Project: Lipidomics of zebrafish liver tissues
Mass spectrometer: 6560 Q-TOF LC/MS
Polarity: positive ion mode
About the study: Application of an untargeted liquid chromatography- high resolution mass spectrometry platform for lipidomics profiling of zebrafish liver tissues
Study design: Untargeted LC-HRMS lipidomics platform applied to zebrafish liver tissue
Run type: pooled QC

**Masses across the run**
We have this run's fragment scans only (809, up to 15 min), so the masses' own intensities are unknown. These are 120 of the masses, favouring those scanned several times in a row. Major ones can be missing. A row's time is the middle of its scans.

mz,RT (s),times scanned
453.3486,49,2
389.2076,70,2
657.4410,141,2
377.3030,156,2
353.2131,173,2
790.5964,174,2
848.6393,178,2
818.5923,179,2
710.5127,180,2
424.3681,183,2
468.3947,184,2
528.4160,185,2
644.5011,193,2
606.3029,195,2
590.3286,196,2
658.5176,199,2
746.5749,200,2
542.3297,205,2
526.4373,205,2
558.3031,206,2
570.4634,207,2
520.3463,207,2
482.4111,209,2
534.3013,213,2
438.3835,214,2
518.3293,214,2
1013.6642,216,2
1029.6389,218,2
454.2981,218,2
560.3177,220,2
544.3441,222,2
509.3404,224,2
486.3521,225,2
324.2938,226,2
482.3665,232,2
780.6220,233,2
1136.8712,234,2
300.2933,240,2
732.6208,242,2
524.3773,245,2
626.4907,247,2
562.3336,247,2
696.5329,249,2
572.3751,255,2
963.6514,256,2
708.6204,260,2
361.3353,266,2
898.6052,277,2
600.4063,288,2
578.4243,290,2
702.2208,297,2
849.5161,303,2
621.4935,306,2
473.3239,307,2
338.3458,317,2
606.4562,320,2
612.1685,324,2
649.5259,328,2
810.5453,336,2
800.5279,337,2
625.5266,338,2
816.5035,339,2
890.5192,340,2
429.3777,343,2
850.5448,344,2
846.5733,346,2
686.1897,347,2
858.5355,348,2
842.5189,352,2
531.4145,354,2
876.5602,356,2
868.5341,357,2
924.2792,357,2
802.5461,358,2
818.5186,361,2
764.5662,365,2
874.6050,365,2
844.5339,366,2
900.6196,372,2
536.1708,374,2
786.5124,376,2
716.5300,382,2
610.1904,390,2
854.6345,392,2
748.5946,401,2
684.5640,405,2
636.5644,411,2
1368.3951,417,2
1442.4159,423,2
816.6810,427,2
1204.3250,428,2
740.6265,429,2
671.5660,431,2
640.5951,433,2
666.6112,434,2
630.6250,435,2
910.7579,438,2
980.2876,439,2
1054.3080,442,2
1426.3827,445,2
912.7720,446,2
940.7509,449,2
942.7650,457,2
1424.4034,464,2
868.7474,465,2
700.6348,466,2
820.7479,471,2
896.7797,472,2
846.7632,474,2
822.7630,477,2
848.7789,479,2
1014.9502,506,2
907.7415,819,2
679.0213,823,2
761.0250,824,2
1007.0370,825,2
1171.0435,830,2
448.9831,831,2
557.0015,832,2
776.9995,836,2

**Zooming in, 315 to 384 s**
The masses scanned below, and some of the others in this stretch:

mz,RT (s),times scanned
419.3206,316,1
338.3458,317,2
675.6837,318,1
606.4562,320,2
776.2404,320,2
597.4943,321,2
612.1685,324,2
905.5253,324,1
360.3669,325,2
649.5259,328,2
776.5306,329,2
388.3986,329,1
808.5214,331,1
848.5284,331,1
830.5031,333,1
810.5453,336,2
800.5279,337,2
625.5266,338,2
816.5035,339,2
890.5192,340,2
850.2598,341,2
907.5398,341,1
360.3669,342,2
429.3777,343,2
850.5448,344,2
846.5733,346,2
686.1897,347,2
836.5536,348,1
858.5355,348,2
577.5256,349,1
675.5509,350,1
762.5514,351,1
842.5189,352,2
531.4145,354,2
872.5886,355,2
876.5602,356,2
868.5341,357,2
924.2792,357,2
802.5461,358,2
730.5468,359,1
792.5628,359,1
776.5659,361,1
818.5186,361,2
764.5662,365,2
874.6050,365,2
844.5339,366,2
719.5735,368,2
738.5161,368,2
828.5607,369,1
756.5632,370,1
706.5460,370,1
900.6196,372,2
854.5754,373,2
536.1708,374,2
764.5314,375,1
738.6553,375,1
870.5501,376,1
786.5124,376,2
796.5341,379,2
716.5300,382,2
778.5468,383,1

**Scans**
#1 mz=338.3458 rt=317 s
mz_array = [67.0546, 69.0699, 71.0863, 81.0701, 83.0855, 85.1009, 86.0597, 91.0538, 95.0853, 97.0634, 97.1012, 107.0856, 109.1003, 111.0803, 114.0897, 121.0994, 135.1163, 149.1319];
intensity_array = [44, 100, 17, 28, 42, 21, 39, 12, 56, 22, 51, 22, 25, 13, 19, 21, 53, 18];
Composition C22H44NO+; not identified further. Confidence 1.00.
Annotated peaks:
- 149.1319 C11H17+
- 135.1163 C10H15+
- 111.0803 C7H11O+
- 109.1003 C8H13+
- 107.0856 C8H11+
- 97.1012 C7H13+
- 95.0853 C7H11+
- 91.0538 C7H7+
- 86.0597 C4H8NO+
- 85.1009 C6H13+
- 83.0855 C6H11+
- 81.0701 C6H9+
- 71.0863 C5H11+
- 69.0699 C5H9+
- 67.0546 C5H7+

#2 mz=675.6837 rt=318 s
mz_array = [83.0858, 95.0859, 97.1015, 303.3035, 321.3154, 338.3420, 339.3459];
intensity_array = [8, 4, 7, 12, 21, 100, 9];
Composition C44H87N2O2+; not identified further. Confidence 0.99. Likely class: Fatty Acyls.
Annotated peaks:
- 338.3420 C22H44NO+
- 321.3154 C22H41O+
- 303.3035 C22H39+
- 97.1015 C7H13+
- 95.0859 C7H11+
- 83.0858 C6H11+

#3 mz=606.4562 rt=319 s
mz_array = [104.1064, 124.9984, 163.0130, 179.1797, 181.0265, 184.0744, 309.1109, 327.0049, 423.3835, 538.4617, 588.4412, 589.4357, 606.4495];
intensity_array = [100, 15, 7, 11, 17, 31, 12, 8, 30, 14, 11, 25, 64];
lysophosphatidylcholine; LPC 24:1; C32H64NO7P; [M+H]+.
Annotated peaks:
- 606.4495 precursor
- 588.4412 C32H63NO6P+ (H2O lost)
- 423.3835 C27H51O3+
- 181.0265 C5H10O5P+
- 179.1797 C13H23+
- 104.1064 C5H14NO+

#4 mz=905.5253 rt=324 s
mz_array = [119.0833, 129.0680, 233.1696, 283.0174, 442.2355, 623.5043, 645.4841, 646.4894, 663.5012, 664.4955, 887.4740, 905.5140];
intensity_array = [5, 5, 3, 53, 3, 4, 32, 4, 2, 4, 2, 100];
Lipid PI 38:6 (C47H79O13P, [M+Na]+); chains and positions are not fixed. Confidence 0.94.
Annotated peaks:
- 905.5140 precursor
- 283.0174 C6H13NaO9P+

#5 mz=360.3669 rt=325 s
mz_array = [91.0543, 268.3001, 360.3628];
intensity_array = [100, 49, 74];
Cetalkonium, CCCCCCCCCCCCCCCC[N+](C)(C)Cc1ccccc1 or a close isomer (C25H46N, [M]+). Confidence 0.95.
Annotated peaks:
- 360.3628 precursor
- 268.3001 C18H38N+ (C7H8 lost)
- 91.0543 C7H7+

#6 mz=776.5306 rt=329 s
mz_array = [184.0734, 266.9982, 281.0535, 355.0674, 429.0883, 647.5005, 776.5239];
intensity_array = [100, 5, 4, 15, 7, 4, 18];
Fragments are those of a phosphatidylcholine. Mass fits PC 36:7, C44H74NO8P, as [M+H]+.
Annotated peaks:
- 776.5239 precursor
- 184.0734 C5H15NO4P+

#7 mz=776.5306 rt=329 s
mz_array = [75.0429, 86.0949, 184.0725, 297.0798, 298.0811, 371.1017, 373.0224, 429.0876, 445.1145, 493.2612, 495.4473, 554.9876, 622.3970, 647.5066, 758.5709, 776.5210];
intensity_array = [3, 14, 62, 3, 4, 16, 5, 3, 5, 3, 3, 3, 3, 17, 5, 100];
Fragments are those of a phosphatidylcholine. Mass fits PC 36:7, C44H74NO8P, as [M+H]+. Only the total of carbons and double bonds is known.
Annotated peaks:
- 776.5210 precursor
- 647.5066 C43H67O4+
- 371.1017 C20H20O5P+
- 184.0725 C5H15NO4P+

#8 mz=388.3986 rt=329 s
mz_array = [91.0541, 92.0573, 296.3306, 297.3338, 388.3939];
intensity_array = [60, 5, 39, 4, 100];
N-Benzyldimethylstearyl ammonium, CCCCCCCCCCCCCCCCCC[N+](C)(C)Cc1ccccc1 or a close isomer (C27H50N, [M]+). Confidence 0.96. Likely class: Benzene and substituted derivatives.
Annotated peaks:
- 388.3939 precursor
- 296.3306 C20H42N+ (C7H8 lost)
- 91.0541 C7H7+

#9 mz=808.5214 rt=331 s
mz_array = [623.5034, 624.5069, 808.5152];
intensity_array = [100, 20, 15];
[M+H]+ of PS 38:6, C44H74NO10P (rule-based lipid annotation). Sum composition; the individual chains are not resolved.

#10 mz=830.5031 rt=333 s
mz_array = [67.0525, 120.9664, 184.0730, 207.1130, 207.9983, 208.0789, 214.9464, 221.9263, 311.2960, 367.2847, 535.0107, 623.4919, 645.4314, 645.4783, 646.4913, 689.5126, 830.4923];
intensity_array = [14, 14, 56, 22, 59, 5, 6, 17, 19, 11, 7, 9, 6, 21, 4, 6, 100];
Comes out with scan 9, and together they fit one molecule, C44H74NO10P, as [M+H]+ there and [M+Na]+ here. So this ion is probably C44H74NNaO10P+.
Annotated peaks:
- 830.4923 precursor
- 367.2847 C22H39O4+
- 311.2960 C20H39O2+
- 207.9983 C3H8NNaO6P+

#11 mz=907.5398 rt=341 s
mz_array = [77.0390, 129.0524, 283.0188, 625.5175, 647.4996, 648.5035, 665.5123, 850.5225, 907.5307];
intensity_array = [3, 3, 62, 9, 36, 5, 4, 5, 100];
Likely formula C47H81O13P ([M+Na]+, ion C47H81NaO13P+). Confidence 0.95.
Annotated peaks:
- 907.5307 precursor
- 283.0188 C6H13NaO9P+
- 129.0524 C4H10NaO3+
- 77.0390 C6H5+

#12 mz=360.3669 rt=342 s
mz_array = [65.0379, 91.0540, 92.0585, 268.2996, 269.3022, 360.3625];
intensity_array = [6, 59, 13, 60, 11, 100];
Cetalkonium, CCCCCCCCCCCCCCCC[N+](C)(C)Cc1ccccc1 or a close isomer (C25H46N, [M]+). Confidence 0.96.
Annotated peaks:
- 360.3625 precursor
- 268.2996 C18H38N+ (C7H8 lost)
- 91.0540 C7H7+
- 65.0379 C5H5+

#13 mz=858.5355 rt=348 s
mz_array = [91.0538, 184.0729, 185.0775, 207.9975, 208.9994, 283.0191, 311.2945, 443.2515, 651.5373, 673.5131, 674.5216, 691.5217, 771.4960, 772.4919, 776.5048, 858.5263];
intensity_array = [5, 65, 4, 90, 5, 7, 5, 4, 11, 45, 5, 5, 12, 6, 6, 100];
Likely formula C46H78NO10P ([M+Na]+, ion C46H78NNaO10P+). Confidence 0.92.
Annotated peaks:
- 858.5263 precursor
- 311.2945 C20H39O2+
- 207.9975 C3H8NNaO6P+
- 91.0538 C7H7+

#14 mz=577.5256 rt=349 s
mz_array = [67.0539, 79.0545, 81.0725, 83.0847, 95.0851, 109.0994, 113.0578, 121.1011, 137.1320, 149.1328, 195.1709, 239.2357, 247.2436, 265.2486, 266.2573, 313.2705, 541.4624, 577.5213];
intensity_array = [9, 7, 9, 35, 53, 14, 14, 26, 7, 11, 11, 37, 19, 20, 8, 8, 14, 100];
Likely formula C37H70O5 ([M+H-H2O]+, ion C37H69O4+). Confidence 0.99. Likely class: Glycerolipids.
Annotated peaks:
- 577.5213 precursor
- 239.2357 C16H31O+
- 149.1328 C11H17+
- 137.1320 C10H17+
- 121.1011 C9H13+
- 95.0851 C7H11+
- 83.0847 C6H11+
- 79.0545 C6H7+
- 67.0539 C5H7+

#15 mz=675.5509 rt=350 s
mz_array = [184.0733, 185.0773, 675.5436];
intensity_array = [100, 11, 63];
Level 3: SM 32:1;O2 | C37H75N2O6P | [M+H]+. Only the total of carbons and double bonds is known.
Annotated peaks:
- 675.5436 precursor
- 184.0733 C5H15NO4P+

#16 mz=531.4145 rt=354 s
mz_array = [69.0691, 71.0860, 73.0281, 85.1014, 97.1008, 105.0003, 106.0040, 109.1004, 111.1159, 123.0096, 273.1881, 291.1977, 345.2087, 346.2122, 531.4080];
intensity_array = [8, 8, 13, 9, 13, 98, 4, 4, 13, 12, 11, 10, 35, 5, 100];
Likely formula C30H58O5S ([M+H]+, ion C30H59O5S+). Confidence 0.97. Likely class: Carboxylic acids and derivatives.
Chance of each structure for C30H58O5S [M+H]+:
- Didodecyl 3,3'-sulphinylbispropionate, CCCCCCCCCCCCOC(=O)CC[S+]([O-])CCC(=O)OCCCCCCCCCCCC, p=0.44
- CCCCCCCCCCCCOC(=O)CCSCCC(=O)OCCCCCCC(O)CCCCC, p=0.04
- CCCCCCCCCCCCOC(=O)CCSCC(O)C(=O)OCCCCCCCCCCCC, p=0.03
- CCCCCCCCCCCCOC(=O)CCSCCC(=O)OCCCCCCCCCCCCO (in silico), p=0.03
- none of these, p=0.46
Annotated peaks:
- 531.4080 precursor
- 345.2087 C18H33O4S+
- 291.1977 C15H31O3S+
- 273.1881 C15H29O2S+
- 111.1159 C8H15+
- 109.1004 C8H13+
- 105.0003 C3H5O2S+
- 97.1008 C7H13+
- 85.1014 C6H13+
- 73.0281 C3H5O2+
- 71.0860 C5H11+
- 69.0691 C5H9+

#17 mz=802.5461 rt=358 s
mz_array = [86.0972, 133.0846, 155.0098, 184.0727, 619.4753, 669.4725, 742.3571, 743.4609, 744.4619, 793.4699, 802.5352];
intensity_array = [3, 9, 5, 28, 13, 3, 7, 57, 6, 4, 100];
Likely formula C44H78NO8P ([M+Na]+, ion C44H78NNaO8P+). Confidence 0.92. Likely class: Glycerophospholipids.
Annotated peaks:
- 802.5352 precursor
- 743.4609 C41H69NaO8P+ (C3H9N lost)
- 619.4753 C41H63O4+
- 86.0972 C5H12N+

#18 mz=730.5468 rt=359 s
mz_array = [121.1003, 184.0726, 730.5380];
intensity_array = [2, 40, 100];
[M+H]+ of PC 32:2, C40H76NO8P (rule-based lipid annotation). Sum composition; the individual chains are not resolved.
Annotated peaks:
- 730.5380 precursor
- 184.0726 C5H15NO4P+
- 121.1003 C9H13+

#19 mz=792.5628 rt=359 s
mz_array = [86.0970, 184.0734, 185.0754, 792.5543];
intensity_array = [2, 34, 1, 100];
Best ion formula, uncertain: C45H79NO8P+.
Annotated peaks:
- 792.5543 precursor
- 184.0734 C5H15NO4P+
- 86.0970 C5H12N+

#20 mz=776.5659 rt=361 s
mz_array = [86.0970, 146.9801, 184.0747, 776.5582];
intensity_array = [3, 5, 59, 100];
Likely formula C45H78NO7P ([M+H]+, ion C45H79NO7P+). Confidence 0.95. Likely class: Glycerophospholipids.
Annotated peaks:
- 776.5582 precursor
- 184.0747 C12H10NO+
- 86.0970 C5H12N+

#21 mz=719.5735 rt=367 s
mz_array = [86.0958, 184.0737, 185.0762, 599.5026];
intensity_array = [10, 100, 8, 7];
Likely formula C39H79N2O7P ([M+H]+, ion C39H80N2O7P+). Confidence 0.91.
Annotated peaks:
- 184.0737 C5H15NO4P+
- 86.0958 C5H12N+

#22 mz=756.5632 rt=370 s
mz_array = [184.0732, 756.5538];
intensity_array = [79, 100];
Likely formula C42H78NO8P ([M+H]+, ion C42H79NO8P+). Confidence 0.95. Likely class: Glycerophospholipids.
Annotated peaks:
- 756.5538 precursor
- 184.0732 C5H15NO4P+

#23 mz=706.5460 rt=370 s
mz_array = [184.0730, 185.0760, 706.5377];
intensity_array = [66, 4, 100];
phosphatidylcholine; PC 30:0; C38H76NO8P; [M+H]+.
Annotated peaks:
- 706.5377 precursor
- 184.0730 C5H15NO4P+

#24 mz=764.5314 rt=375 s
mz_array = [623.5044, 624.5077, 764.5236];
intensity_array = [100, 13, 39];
Composition C43H75NO8P+; not identified further. Confidence 0.98.
Annotated peaks:
- 764.5236 precursor
- 623.5044 C41H67O4+

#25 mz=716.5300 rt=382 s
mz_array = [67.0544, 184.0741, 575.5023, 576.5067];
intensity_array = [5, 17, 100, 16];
phosphatidylethanolamine; PE 34:2; C39H74NO8P; [M+H]+. Only the total of carbons and double bonds is known.
Annotated peaks:
- 575.5023 C37H67O4+
- 67.0544 C5H7+

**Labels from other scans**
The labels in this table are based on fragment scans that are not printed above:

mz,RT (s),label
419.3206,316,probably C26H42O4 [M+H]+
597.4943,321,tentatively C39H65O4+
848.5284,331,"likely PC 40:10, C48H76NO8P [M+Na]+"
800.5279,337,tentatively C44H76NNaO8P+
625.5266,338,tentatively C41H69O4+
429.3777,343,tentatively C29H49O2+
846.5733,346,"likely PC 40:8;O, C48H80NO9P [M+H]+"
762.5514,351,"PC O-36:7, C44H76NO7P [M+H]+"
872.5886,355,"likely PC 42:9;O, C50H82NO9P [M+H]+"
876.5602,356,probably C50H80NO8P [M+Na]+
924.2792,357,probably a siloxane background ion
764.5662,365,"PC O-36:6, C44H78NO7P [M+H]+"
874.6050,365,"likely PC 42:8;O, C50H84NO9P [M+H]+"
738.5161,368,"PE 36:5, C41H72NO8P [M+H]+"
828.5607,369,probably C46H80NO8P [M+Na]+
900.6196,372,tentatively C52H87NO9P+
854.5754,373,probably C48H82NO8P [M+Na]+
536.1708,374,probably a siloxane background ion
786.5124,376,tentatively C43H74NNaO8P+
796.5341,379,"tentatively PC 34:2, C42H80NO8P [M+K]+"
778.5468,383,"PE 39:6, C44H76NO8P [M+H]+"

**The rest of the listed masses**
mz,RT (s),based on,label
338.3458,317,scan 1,C22H44NO+
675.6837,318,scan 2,C44H87N2O2+
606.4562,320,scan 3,"LPC 24:1, C32H64NO7P [M+H]+"
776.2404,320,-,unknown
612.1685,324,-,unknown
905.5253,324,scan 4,"PI 38:6, C47H79O13P [M+Na]+"
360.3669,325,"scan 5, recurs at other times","Cetalkonium or an isomer, C25H46N [M]+, usually a lab contaminant (perhaps background, or a peak's tail)"
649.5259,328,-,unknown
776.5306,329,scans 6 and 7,"PC 36:7, C44H74NO8P [M+H]+"
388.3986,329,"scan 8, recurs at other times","N-Benzyldimethylstearyl ammonium or an isomer, C27H50N [M]+, usually a lab contaminant (perhaps background, or a peak's tail)"
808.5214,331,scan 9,"PS 38:6, C44H74NO10P [M+H]+"
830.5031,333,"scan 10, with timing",probably [M+Na]+ of the molecule that gives 808.5214 (PS 38:6)
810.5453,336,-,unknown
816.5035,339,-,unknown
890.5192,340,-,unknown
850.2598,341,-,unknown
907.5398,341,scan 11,probably C47H81O13P [M+Na]+
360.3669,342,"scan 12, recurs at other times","Cetalkonium or an isomer, C25H46N [M]+, usually a lab contaminant (perhaps background, or a peak's tail)"
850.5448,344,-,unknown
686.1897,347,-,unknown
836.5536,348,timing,probably [M+H]+ of the molecule that gives 858.5355 (C46H78NO10P)
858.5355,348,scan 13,probably C46H78NO10P [M+Na]+
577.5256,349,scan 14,probably C37H70O5 [M+H-H2O]+
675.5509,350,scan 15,"SM 32:1;O2, C37H75N2O6P [M+H]+"
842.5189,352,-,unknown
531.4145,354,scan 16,probably C30H58O5S [M+H]+
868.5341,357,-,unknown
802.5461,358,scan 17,probably C44H78NO8P [M+Na]+
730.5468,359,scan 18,"PC 32:2, C40H76NO8P [M+H]+"
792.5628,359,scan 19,tentatively C45H79NO8P+
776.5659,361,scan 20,probably C45H78NO7P [M+H]+
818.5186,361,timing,probably [M+K]+ of the molecule that gives 802.5461 (C44H78NO8P)
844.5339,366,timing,probably [M+K]+ of the molecule that gives 828.5607 (C46H80NO8P)
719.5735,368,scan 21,probably C39H79N2O7P [M+H]+
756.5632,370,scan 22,probably C42H78NO8P [M+H]+
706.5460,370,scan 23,"PC 30:0, C38H76NO8P [M+H]+"
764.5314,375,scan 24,C43H75NO8P+
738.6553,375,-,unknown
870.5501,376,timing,probably [M+K]+ of the molecule that gives 854.5754 (C48H82NO8P)
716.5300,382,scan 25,"PE 34:2, C39H74NO8P [M+H]+"

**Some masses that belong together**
- At 331 s, 2 masses probably come from one molecule, PS 38:6 (C44H74NO10P): 808.5214 [M+H]+ and 830.5031 [M+Na]+.
- At 348 s, 2 masses probably come from one molecule, C46H78NO10P: 858.5355 [M+Na]+ and 836.5536 [M+H]+.
- At 358 s, 2 masses probably come from one molecule, C44H78NO8P: 802.5461 [M+Na]+ and 818.5186 [M+K]+.
- At 369 s, 2 masses probably come from one molecule, C46H80NO8P: 828.5607 [M+Na]+ and 844.5339 [M+K]+.
- At 373 s, 2 masses probably come from one molecule, C48H82NO8P: 854.5754 [M+Na]+ and 870.5501 [M+K]+.